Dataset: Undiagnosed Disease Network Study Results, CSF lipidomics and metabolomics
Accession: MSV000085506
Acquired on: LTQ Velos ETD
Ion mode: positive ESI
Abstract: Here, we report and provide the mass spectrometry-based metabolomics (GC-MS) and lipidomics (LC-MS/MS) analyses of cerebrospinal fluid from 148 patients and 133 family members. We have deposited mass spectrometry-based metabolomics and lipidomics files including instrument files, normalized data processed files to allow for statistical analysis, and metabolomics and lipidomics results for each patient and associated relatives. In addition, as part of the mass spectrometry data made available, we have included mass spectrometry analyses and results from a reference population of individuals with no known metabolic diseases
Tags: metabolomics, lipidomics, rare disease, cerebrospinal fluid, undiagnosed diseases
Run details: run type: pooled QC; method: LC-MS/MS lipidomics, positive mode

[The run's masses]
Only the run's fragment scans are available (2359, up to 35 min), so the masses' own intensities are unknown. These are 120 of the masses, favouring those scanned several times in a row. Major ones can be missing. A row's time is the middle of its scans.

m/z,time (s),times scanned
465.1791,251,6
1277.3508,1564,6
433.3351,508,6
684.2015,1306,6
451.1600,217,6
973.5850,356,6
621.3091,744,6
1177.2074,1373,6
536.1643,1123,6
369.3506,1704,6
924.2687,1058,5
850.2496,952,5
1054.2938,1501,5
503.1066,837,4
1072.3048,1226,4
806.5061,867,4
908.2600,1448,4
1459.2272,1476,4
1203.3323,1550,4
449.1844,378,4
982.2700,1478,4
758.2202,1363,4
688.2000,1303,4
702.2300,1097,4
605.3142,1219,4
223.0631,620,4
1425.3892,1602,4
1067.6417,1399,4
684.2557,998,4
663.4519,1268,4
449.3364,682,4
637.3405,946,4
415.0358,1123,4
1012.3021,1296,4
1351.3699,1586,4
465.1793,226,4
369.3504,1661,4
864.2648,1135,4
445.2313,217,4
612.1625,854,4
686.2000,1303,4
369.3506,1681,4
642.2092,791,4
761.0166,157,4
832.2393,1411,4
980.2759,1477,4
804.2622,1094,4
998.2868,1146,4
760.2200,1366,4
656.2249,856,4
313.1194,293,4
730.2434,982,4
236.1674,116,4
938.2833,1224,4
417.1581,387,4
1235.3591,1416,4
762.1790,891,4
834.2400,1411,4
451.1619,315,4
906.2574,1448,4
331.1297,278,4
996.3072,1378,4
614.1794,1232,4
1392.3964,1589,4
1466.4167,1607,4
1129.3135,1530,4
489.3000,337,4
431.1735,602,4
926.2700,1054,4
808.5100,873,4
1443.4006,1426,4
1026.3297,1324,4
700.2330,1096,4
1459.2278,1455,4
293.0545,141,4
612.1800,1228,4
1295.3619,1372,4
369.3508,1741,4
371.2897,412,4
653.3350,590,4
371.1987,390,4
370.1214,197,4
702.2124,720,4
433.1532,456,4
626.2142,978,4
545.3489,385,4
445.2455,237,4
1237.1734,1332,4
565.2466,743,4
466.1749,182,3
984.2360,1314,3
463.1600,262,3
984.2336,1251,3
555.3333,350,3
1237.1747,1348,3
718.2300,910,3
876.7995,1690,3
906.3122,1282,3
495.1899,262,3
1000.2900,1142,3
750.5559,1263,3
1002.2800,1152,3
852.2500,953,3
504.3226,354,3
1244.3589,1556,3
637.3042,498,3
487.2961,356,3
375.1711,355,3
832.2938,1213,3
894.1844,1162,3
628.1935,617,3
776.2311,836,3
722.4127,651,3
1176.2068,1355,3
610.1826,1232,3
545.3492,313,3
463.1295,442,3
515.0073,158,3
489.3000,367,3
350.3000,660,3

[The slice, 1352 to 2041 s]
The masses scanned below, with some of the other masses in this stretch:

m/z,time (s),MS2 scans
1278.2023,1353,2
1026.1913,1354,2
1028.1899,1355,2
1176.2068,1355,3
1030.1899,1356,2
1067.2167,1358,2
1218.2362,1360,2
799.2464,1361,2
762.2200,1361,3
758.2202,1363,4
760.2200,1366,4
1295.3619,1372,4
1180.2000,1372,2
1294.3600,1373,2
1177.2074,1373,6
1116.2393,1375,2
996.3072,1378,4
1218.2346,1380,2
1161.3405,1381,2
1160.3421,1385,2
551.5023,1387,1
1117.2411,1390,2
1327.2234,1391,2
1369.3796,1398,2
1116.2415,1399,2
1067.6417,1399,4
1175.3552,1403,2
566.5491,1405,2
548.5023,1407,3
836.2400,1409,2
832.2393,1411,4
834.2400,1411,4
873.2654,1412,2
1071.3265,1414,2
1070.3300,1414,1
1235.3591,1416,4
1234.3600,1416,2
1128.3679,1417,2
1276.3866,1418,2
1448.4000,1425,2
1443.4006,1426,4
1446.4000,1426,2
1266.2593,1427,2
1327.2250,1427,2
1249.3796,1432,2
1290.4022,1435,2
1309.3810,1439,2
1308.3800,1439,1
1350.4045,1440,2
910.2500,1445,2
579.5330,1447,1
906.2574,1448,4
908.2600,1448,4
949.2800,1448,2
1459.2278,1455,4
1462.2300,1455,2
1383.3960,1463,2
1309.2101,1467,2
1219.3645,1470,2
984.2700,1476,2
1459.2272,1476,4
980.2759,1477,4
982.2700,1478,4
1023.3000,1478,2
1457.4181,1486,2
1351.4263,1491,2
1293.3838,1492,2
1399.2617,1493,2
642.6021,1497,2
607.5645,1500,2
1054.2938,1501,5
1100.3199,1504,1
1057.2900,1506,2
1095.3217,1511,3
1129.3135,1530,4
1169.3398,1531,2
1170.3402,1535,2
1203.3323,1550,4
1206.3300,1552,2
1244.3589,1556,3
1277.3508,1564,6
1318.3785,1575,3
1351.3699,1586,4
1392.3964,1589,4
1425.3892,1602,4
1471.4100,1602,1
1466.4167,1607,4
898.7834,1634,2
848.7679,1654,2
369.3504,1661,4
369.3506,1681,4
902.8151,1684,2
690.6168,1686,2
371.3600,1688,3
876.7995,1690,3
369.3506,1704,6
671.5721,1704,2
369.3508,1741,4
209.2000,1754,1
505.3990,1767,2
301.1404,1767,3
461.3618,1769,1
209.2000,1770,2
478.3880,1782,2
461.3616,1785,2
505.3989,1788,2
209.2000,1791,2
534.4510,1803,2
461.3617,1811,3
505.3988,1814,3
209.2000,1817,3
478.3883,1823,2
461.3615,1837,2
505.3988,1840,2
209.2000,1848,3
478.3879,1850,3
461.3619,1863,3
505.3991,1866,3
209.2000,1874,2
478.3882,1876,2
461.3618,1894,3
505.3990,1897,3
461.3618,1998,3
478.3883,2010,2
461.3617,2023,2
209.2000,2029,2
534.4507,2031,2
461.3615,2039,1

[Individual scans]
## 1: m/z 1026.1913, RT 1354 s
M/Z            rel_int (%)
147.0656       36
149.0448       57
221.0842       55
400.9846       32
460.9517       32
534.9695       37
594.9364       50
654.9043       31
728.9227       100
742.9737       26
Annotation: Fragments with one fitting formula: 149.0448 C5H9O5+, 147.0656 C6H11O4+.

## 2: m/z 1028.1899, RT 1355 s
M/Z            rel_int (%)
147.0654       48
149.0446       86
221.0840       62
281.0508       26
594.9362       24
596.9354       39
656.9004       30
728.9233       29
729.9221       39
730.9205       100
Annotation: Fragments with one fitting formula: 149.0446 C5H9O5+, 147.0654 C6H11O4+.

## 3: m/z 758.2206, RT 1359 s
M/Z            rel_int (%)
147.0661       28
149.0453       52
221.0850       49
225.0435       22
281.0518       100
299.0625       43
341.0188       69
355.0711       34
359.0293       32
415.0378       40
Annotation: Fragments with one fitting formula: 149.0453 C6H5N4O+, 147.0661 C7H7N4+.

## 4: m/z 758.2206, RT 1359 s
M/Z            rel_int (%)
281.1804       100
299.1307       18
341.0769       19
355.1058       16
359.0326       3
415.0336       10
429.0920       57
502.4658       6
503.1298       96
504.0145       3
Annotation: Likely siloxane background ion. A better scan would help confirm this.

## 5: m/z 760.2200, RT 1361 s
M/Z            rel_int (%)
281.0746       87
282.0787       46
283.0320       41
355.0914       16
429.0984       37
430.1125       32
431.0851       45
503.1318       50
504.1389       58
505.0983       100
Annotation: Likely siloxane background ion. A better scan would help confirm this.

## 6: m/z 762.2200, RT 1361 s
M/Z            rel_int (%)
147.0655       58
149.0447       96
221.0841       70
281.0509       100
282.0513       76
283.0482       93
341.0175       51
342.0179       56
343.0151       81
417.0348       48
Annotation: Fragments with one fitting formula: 149.0447 C5H9O5+, 147.0655 C6H11O4+.

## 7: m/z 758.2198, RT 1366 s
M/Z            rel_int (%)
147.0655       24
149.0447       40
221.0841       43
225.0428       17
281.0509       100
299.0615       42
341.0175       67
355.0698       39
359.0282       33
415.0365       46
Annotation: Fragments with one fitting formula: 149.0447 C5H9O5+, 147.0655 C6H11O4+.

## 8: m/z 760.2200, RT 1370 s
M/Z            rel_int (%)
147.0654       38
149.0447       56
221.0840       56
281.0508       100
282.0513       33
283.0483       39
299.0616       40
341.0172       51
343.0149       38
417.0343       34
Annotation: Fragments with one fitting formula: 149.0447 C5H9O5+, 147.0654 C6H11O4+.

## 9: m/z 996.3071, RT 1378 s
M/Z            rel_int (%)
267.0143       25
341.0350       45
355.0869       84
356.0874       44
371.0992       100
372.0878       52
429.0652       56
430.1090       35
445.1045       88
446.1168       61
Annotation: Likely siloxane background ion. A better scan would help confirm this.

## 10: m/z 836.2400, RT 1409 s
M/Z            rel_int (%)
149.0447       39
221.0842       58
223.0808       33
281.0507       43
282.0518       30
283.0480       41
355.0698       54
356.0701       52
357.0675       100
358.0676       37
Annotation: Fragments with one fitting formula: 149.0447 C5H9O5+.

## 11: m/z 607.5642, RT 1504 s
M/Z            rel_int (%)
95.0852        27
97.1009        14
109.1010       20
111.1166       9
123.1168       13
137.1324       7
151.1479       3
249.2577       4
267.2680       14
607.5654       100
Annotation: Ion formula C39H75O4+; adduct and structure open. Likely class: Glycerolipids.
Peak assignments: 95.0852 C7H11+; 97.1009 C7H13+; 109.1010 C8H13+; 111.1166 C8H15+; 123.1168 C9H15+; 137.1324 C10H17+; 151.1479 C11H19+; 249.2577 C18H33+; 267.2680 C18H35O+; 607.5654 C39H75O4+ precursor

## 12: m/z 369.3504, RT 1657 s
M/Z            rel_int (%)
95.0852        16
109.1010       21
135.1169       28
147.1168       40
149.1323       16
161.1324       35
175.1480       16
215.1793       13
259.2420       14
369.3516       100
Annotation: Ion formula C27H45+; adduct and structure open. Likely class: Steroids and steroid derivatives.
Peak assignments: 95.0852 C7H11+; 109.1010 C8H13+; 135.1169 C10H15+; 147.1168 C11H15+; 149.1323 C11H17+; 161.1324 C12H17+; 175.1480 C13H19+ (loss of C14H26); 215.1793 C16H23+ (loss of C11H22); 259.2420 C19H31+ (loss of C8H14); 369.3516 C27H45+ precursor

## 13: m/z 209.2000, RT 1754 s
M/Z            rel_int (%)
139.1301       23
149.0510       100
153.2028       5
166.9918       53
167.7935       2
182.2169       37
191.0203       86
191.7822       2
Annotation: Best ion formula, uncertain: C13H25N2+. A better scan would help confirm this. Much of the strong signal is not assigned to this ion.

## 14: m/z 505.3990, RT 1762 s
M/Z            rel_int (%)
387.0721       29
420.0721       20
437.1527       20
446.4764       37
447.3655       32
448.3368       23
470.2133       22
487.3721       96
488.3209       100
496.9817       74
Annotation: Best ion formula, uncertain: C30H53N2O4+. A better scan would help confirm this. Much of the strong signal is not assigned to this ion.

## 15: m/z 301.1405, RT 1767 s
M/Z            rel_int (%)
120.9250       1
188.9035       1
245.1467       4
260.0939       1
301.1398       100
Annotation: Ion formula C16H22NaO4+; adduct and structure open. This ion alone may not settle the call.

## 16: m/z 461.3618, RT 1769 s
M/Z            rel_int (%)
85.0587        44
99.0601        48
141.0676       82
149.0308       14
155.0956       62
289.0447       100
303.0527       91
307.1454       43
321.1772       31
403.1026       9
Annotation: Best ion formula, uncertain: C29H49O4+. This ion alone may not settle the call. Much of the strong signal is not assigned to this ion.

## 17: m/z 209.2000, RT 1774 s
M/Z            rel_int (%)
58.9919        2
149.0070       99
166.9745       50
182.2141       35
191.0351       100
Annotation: Best ion formula, uncertain: C13H25N2+. A better scan would help confirm this. Much of the strong signal is not assigned to this ion.

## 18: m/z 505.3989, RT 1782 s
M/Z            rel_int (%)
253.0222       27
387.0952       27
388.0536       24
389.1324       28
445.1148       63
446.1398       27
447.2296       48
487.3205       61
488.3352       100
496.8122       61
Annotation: Best ion formula, uncertain: C30H53N2O4+. A better scan would help confirm this. Much of the strong signal is not assigned to this ion.

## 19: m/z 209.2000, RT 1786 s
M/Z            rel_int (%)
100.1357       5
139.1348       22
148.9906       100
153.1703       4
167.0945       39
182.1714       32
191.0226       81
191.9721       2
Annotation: Best ion formula, uncertain: C13H25N2+. A better scan would help confirm this. Much of the strong signal is not assigned to this ion.

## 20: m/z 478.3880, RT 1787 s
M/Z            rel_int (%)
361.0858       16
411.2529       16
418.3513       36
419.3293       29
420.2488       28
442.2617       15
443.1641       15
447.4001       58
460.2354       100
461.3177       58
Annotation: Best ion formula, uncertain: C29H52NO4+. A better scan would help confirm this. Much of the strong signal is not assigned to this ion.

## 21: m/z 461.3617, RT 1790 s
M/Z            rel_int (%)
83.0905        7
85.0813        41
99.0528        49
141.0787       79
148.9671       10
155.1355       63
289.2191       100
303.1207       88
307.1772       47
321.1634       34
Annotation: Best ion formula, uncertain: C29H49O4+. This ion alone may not settle the call. Much of the strong signal is not assigned to this ion.

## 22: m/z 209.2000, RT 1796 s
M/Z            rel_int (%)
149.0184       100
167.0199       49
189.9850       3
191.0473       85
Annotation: Best ion formula, uncertain: C13H25N2+. A better scan would help confirm this. Much of the strong signal is not assigned to this ion.

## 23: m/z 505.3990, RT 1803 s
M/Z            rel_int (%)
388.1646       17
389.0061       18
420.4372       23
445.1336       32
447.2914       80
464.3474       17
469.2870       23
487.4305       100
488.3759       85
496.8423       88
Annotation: Best ion formula, uncertain: C30H53N2O4+. A better scan would help confirm this.

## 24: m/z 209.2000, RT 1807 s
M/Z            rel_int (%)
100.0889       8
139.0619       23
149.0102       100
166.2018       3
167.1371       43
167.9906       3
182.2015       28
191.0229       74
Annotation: Likely siloxane background ion. A better scan would help confirm this.

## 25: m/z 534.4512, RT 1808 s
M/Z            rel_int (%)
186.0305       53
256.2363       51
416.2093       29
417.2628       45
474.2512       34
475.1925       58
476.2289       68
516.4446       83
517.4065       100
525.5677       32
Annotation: Best ion formula, uncertain: C33H60NO4+. A better scan would help confirm this. Much of the strong signal is not assigned to this ion.

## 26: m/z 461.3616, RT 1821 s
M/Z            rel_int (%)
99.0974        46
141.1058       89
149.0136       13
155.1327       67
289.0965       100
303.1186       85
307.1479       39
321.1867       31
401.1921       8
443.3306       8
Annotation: Best ion formula, uncertain: C29H49O4+. This ion alone may not settle the call. Much of the strong signal is not assigned to this ion.

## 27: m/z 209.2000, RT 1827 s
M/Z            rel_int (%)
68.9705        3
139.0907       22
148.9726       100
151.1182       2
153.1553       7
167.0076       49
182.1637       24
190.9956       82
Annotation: Likely siloxane background ion. A better scan would help confirm this.

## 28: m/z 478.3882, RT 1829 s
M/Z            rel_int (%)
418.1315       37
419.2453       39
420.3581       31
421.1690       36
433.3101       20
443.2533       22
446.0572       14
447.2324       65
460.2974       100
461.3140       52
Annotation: Best ion formula, uncertain: C29H52NO4+. A better scan would help confirm this. Much of the strong signal is not assigned to this ion.

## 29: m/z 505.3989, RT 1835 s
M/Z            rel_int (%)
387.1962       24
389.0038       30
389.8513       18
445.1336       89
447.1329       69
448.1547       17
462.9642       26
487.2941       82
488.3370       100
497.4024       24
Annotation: Best ion formula, uncertain: C30H53N2O4+. A better scan would help confirm this. Much of the strong signal is not assigned to this ion.

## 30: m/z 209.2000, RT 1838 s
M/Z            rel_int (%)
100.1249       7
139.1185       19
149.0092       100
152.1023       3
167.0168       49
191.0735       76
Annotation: Likely siloxane background ion. A better scan would help confirm this.

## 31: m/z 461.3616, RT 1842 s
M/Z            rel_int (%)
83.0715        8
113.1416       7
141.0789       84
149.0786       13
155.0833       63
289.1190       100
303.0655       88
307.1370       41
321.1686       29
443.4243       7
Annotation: Best ion formula, uncertain: C29H49O4+. This ion alone may not settle the call. Much of the strong signal is not assigned to this ion.

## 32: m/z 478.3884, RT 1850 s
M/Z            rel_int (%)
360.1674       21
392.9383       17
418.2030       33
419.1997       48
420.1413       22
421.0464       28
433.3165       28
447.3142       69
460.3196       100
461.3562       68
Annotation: Best ion formula, uncertain: C29H52NO4+. A better scan would help confirm this. Much of the strong signal is not assigned to this ion.

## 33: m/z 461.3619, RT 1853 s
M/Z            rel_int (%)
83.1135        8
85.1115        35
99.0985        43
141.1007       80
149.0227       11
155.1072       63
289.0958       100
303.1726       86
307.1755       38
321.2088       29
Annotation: Best ion formula, uncertain: C29H49O4+. This ion alone may not settle the call. Much of the strong signal is not assigned to this ion.

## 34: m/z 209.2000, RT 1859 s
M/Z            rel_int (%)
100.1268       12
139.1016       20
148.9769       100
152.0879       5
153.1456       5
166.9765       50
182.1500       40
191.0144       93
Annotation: Likely siloxane background ion. A better scan would help confirm this.

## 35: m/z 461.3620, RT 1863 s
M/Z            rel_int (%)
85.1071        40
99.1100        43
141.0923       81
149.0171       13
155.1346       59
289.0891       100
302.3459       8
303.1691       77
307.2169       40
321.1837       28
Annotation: Best ion formula, uncertain: C29H49O4+. This ion alone may not settle the call. Much of the strong signal is not assigned to this ion.

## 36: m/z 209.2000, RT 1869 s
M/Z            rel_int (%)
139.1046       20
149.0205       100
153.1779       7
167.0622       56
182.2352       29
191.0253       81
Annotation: Likely siloxane background ion. A better scan would help confirm this.

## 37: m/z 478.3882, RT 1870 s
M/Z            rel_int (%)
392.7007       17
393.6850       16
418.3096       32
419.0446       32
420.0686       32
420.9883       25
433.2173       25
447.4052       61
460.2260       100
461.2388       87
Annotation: Best ion formula, uncertain: C29H52NO4+. Much of the strong signal is not assigned to this ion.

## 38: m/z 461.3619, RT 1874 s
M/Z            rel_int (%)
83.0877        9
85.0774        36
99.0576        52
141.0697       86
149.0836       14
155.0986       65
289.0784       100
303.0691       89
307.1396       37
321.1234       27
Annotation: Best ion formula, uncertain: C29H49O4+. This ion alone may not settle the call. Much of the strong signal is not assigned to this ion.

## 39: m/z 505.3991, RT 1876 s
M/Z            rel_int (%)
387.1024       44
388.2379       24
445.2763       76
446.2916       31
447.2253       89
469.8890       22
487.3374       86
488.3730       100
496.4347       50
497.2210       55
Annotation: Best ion formula, uncertain: C30H53N2O4+.

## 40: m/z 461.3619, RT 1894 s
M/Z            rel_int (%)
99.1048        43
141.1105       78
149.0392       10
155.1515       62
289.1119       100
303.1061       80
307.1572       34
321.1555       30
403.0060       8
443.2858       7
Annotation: Best ion formula, uncertain: C29H49O4+. This ion alone may not settle the call. Much of the strong signal is not assigned to this ion.

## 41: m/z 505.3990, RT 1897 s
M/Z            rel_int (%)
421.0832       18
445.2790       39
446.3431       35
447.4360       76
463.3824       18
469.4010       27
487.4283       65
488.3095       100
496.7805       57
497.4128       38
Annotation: Best ion formula, uncertain: C30H53N2O4+. A better scan would help confirm this. Much of the strong signal is not assigned to this ion.

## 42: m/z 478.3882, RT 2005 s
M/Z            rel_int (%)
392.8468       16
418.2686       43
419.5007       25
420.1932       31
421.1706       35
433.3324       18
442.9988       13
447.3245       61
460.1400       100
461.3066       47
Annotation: Best ion formula, uncertain: C29H52NO4+. A better scan would help confirm this. Much of the strong signal is not assigned to this ion.

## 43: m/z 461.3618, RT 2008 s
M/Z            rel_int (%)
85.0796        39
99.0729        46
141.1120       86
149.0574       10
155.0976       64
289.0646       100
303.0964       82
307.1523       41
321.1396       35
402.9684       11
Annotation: Best ion formula, uncertain: C29H49O4+. This ion alone may not settle the call. Much of the strong signal is not assigned to this ion.

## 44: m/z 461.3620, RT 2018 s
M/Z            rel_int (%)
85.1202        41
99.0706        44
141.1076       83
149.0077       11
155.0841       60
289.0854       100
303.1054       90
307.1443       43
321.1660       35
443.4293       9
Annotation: Best ion formula, uncertain: C29H49O4+. This ion alone may not settle the call. Much of the strong signal is not assigned to this ion.

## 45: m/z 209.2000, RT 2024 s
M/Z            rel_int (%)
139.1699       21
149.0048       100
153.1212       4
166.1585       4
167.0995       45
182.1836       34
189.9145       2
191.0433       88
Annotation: Likely siloxane background ion. A better scan would help confirm this.

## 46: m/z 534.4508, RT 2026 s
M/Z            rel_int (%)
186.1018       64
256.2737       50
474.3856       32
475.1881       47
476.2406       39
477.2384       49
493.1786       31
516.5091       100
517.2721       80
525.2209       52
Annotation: Best ion formula, uncertain: C33H60NO4+. A better scan would help confirm this. Much of the strong signal is not assigned to this ion.

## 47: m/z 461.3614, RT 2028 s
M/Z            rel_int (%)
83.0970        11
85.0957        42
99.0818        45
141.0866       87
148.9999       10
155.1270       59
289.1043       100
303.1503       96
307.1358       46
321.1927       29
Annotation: Best ion formula, uncertain: C29H49O4+. This ion alone may not settle the call. Much of the strong signal is not assigned to this ion.

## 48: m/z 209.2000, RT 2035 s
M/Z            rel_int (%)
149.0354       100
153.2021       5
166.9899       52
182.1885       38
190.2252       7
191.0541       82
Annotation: Likely siloxane background ion. A better scan would help confirm this.

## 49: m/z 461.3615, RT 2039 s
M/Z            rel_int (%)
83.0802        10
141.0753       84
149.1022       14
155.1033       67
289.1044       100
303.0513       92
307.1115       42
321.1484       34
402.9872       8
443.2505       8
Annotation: Best ion formula, uncertain: C29H49O4+. This ion alone may not settle the call. Much of the strong signal is not assigned to this ion.

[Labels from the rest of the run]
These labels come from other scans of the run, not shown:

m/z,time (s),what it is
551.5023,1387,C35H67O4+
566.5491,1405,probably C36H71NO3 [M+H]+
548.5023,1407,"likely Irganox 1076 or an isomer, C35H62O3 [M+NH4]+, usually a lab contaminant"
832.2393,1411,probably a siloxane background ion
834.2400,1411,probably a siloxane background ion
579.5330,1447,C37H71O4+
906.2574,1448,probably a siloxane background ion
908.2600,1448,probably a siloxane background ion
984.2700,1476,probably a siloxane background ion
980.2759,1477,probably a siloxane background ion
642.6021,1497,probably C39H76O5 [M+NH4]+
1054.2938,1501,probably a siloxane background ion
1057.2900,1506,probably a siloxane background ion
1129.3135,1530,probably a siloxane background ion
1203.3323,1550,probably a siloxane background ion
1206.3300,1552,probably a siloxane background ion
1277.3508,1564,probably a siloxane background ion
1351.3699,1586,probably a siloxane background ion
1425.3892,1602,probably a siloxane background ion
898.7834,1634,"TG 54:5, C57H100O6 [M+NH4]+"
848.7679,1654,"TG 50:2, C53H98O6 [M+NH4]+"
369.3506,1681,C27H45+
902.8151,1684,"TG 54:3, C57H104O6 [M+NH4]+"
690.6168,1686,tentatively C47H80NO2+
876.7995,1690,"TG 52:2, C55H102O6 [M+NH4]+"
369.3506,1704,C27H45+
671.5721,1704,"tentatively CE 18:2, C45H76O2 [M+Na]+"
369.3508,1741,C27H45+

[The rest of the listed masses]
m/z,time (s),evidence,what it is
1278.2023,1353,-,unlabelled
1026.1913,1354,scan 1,unlabelled
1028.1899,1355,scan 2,unlabelled
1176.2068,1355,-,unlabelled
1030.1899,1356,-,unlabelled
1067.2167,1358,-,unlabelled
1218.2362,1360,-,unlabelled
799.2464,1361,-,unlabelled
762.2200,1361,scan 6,unlabelled
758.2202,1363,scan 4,probably a siloxane background ion
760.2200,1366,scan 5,probably a siloxane background ion
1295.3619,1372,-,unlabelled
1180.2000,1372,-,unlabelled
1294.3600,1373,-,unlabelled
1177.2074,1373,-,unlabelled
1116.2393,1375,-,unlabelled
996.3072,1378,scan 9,probably a siloxane background ion
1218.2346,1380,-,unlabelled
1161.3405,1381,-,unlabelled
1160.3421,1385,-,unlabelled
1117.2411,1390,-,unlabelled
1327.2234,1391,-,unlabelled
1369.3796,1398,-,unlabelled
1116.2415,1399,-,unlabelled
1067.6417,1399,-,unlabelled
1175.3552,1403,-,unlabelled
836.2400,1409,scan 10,unlabelled
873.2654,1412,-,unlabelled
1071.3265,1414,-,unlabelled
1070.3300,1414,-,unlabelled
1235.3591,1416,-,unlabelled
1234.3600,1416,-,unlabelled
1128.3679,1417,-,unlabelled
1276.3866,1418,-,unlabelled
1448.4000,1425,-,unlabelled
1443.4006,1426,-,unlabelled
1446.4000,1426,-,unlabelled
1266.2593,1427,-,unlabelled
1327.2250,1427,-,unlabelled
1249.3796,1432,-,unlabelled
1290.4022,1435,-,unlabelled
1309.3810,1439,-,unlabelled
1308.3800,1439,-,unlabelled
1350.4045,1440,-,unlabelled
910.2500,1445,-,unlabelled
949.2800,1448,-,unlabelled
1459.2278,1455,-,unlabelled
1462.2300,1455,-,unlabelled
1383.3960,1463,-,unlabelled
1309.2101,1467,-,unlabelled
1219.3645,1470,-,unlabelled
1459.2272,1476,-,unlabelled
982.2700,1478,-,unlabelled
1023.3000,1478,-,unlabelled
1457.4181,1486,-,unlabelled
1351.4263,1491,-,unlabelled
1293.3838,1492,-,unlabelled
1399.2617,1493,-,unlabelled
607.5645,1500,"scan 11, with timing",probably [M+H-H2O]+ of the molecule that gives 642.6021 (C39H76O5)
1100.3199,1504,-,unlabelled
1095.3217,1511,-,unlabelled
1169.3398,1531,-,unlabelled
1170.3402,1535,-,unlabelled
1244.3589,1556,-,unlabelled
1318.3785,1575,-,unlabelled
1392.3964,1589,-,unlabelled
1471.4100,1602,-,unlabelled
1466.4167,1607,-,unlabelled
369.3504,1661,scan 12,C27H45+
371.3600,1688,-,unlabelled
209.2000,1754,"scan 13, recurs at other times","tentatively C13H25N2+ (the spectrum may be mixed) (perhaps background, or a peak's tail)"
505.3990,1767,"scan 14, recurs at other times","tentatively C30H53N2O4+ (the spectrum may be mixed) (perhaps background, or a peak's tail)"
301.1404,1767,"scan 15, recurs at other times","probably C16H22NaO4+ (perhaps background, or a peak's tail)"
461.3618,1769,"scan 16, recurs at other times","tentatively C29H49O4+ (the spectrum may be mixed) (perhaps background, or a peak's tail)"
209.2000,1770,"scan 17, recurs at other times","tentatively C13H25N2+ (the spectrum may be mixed) (perhaps background, or a peak's tail)"
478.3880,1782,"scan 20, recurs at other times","tentatively C29H52NO4+ (the spectrum may be mixed) (perhaps background, or a peak's tail)"
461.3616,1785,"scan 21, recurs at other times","tentatively C29H49O4+ (the spectrum may be mixed) (perhaps background, or a peak's tail)"
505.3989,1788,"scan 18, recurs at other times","tentatively C30H53N2O4+ (the spectrum may be mixed) (perhaps background, or a peak's tail)"
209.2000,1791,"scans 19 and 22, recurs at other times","tentatively C13H25N2+ (the spectrum may be mixed) (perhaps background, or a peak's tail)"
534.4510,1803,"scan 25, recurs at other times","tentatively C33H60NO4+ (the spectrum may be mixed) (perhaps background, or a peak's tail)"
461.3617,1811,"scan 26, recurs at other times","tentatively C29H49O4+ (the spectrum may be mixed) (perhaps background, or a peak's tail)"
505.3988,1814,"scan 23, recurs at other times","tentatively C30H53N2O4+ (perhaps background, or a peak's tail)"
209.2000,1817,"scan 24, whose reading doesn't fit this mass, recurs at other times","unlabelled (perhaps background, or a peak's tail)"
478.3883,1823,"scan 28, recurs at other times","tentatively C29H52NO4+ (the spectrum may be mixed) (perhaps background, or a peak's tail)"
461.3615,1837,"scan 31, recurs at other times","tentatively C29H49O4+ (the spectrum may be mixed) (perhaps background, or a peak's tail)"
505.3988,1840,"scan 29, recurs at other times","tentatively C30H53N2O4+ (the spectrum may be mixed) (perhaps background, or a peak's tail)"
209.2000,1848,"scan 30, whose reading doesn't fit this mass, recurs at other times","unlabelled (perhaps background, or a peak's tail)"
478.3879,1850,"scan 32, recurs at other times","tentatively C29H52NO4+ (the spectrum may be mixed) (perhaps background, or a peak's tail)"
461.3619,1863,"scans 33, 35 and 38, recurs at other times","tentatively C29H49O4+ (the spectrum may be mixed) (perhaps background, or a peak's tail)"
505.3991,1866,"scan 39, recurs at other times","tentatively C30H53N2O4+ (perhaps background, or a peak's tail)"
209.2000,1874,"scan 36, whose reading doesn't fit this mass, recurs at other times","unlabelled (perhaps background, or a peak's tail)"
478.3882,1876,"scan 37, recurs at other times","tentatively C29H52NO4+ (the spectrum may be mixed) (perhaps background, or a peak's tail)"
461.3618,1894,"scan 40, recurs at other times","tentatively C29H49O4+ (the spectrum may be mixed) (perhaps background, or a peak's tail)"
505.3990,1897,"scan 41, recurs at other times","tentatively C30H53N2O4+ (the spectrum may be mixed) (perhaps background, or a peak's tail)"
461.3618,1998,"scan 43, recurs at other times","tentatively C29H49O4+ (the spectrum may be mixed) (perhaps background, or a peak's tail)"
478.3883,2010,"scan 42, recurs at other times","tentatively C29H52NO4+ (the spectrum may be mixed) (perhaps background, or a peak's tail)"
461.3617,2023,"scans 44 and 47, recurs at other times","tentatively C29H49O4+ (the spectrum may be mixed) (perhaps background, or a peak's tail)"
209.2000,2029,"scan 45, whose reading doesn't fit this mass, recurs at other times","unlabelled (perhaps background, or a peak's tail)"
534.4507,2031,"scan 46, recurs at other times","tentatively C33H60NO4+ (the spectrum may be mixed) (perhaps background, or a peak's tail)"
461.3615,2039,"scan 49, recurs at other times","tentatively C29H49O4+ (the spectrum may be mixed) (perhaps background, or a peak's tail)"

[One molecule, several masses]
- At 1497 s, 2 masses probably come from one molecule, C39H76O5: 642.6021 [M+NH4]+ and 607.5645 [M+H-H2O]+.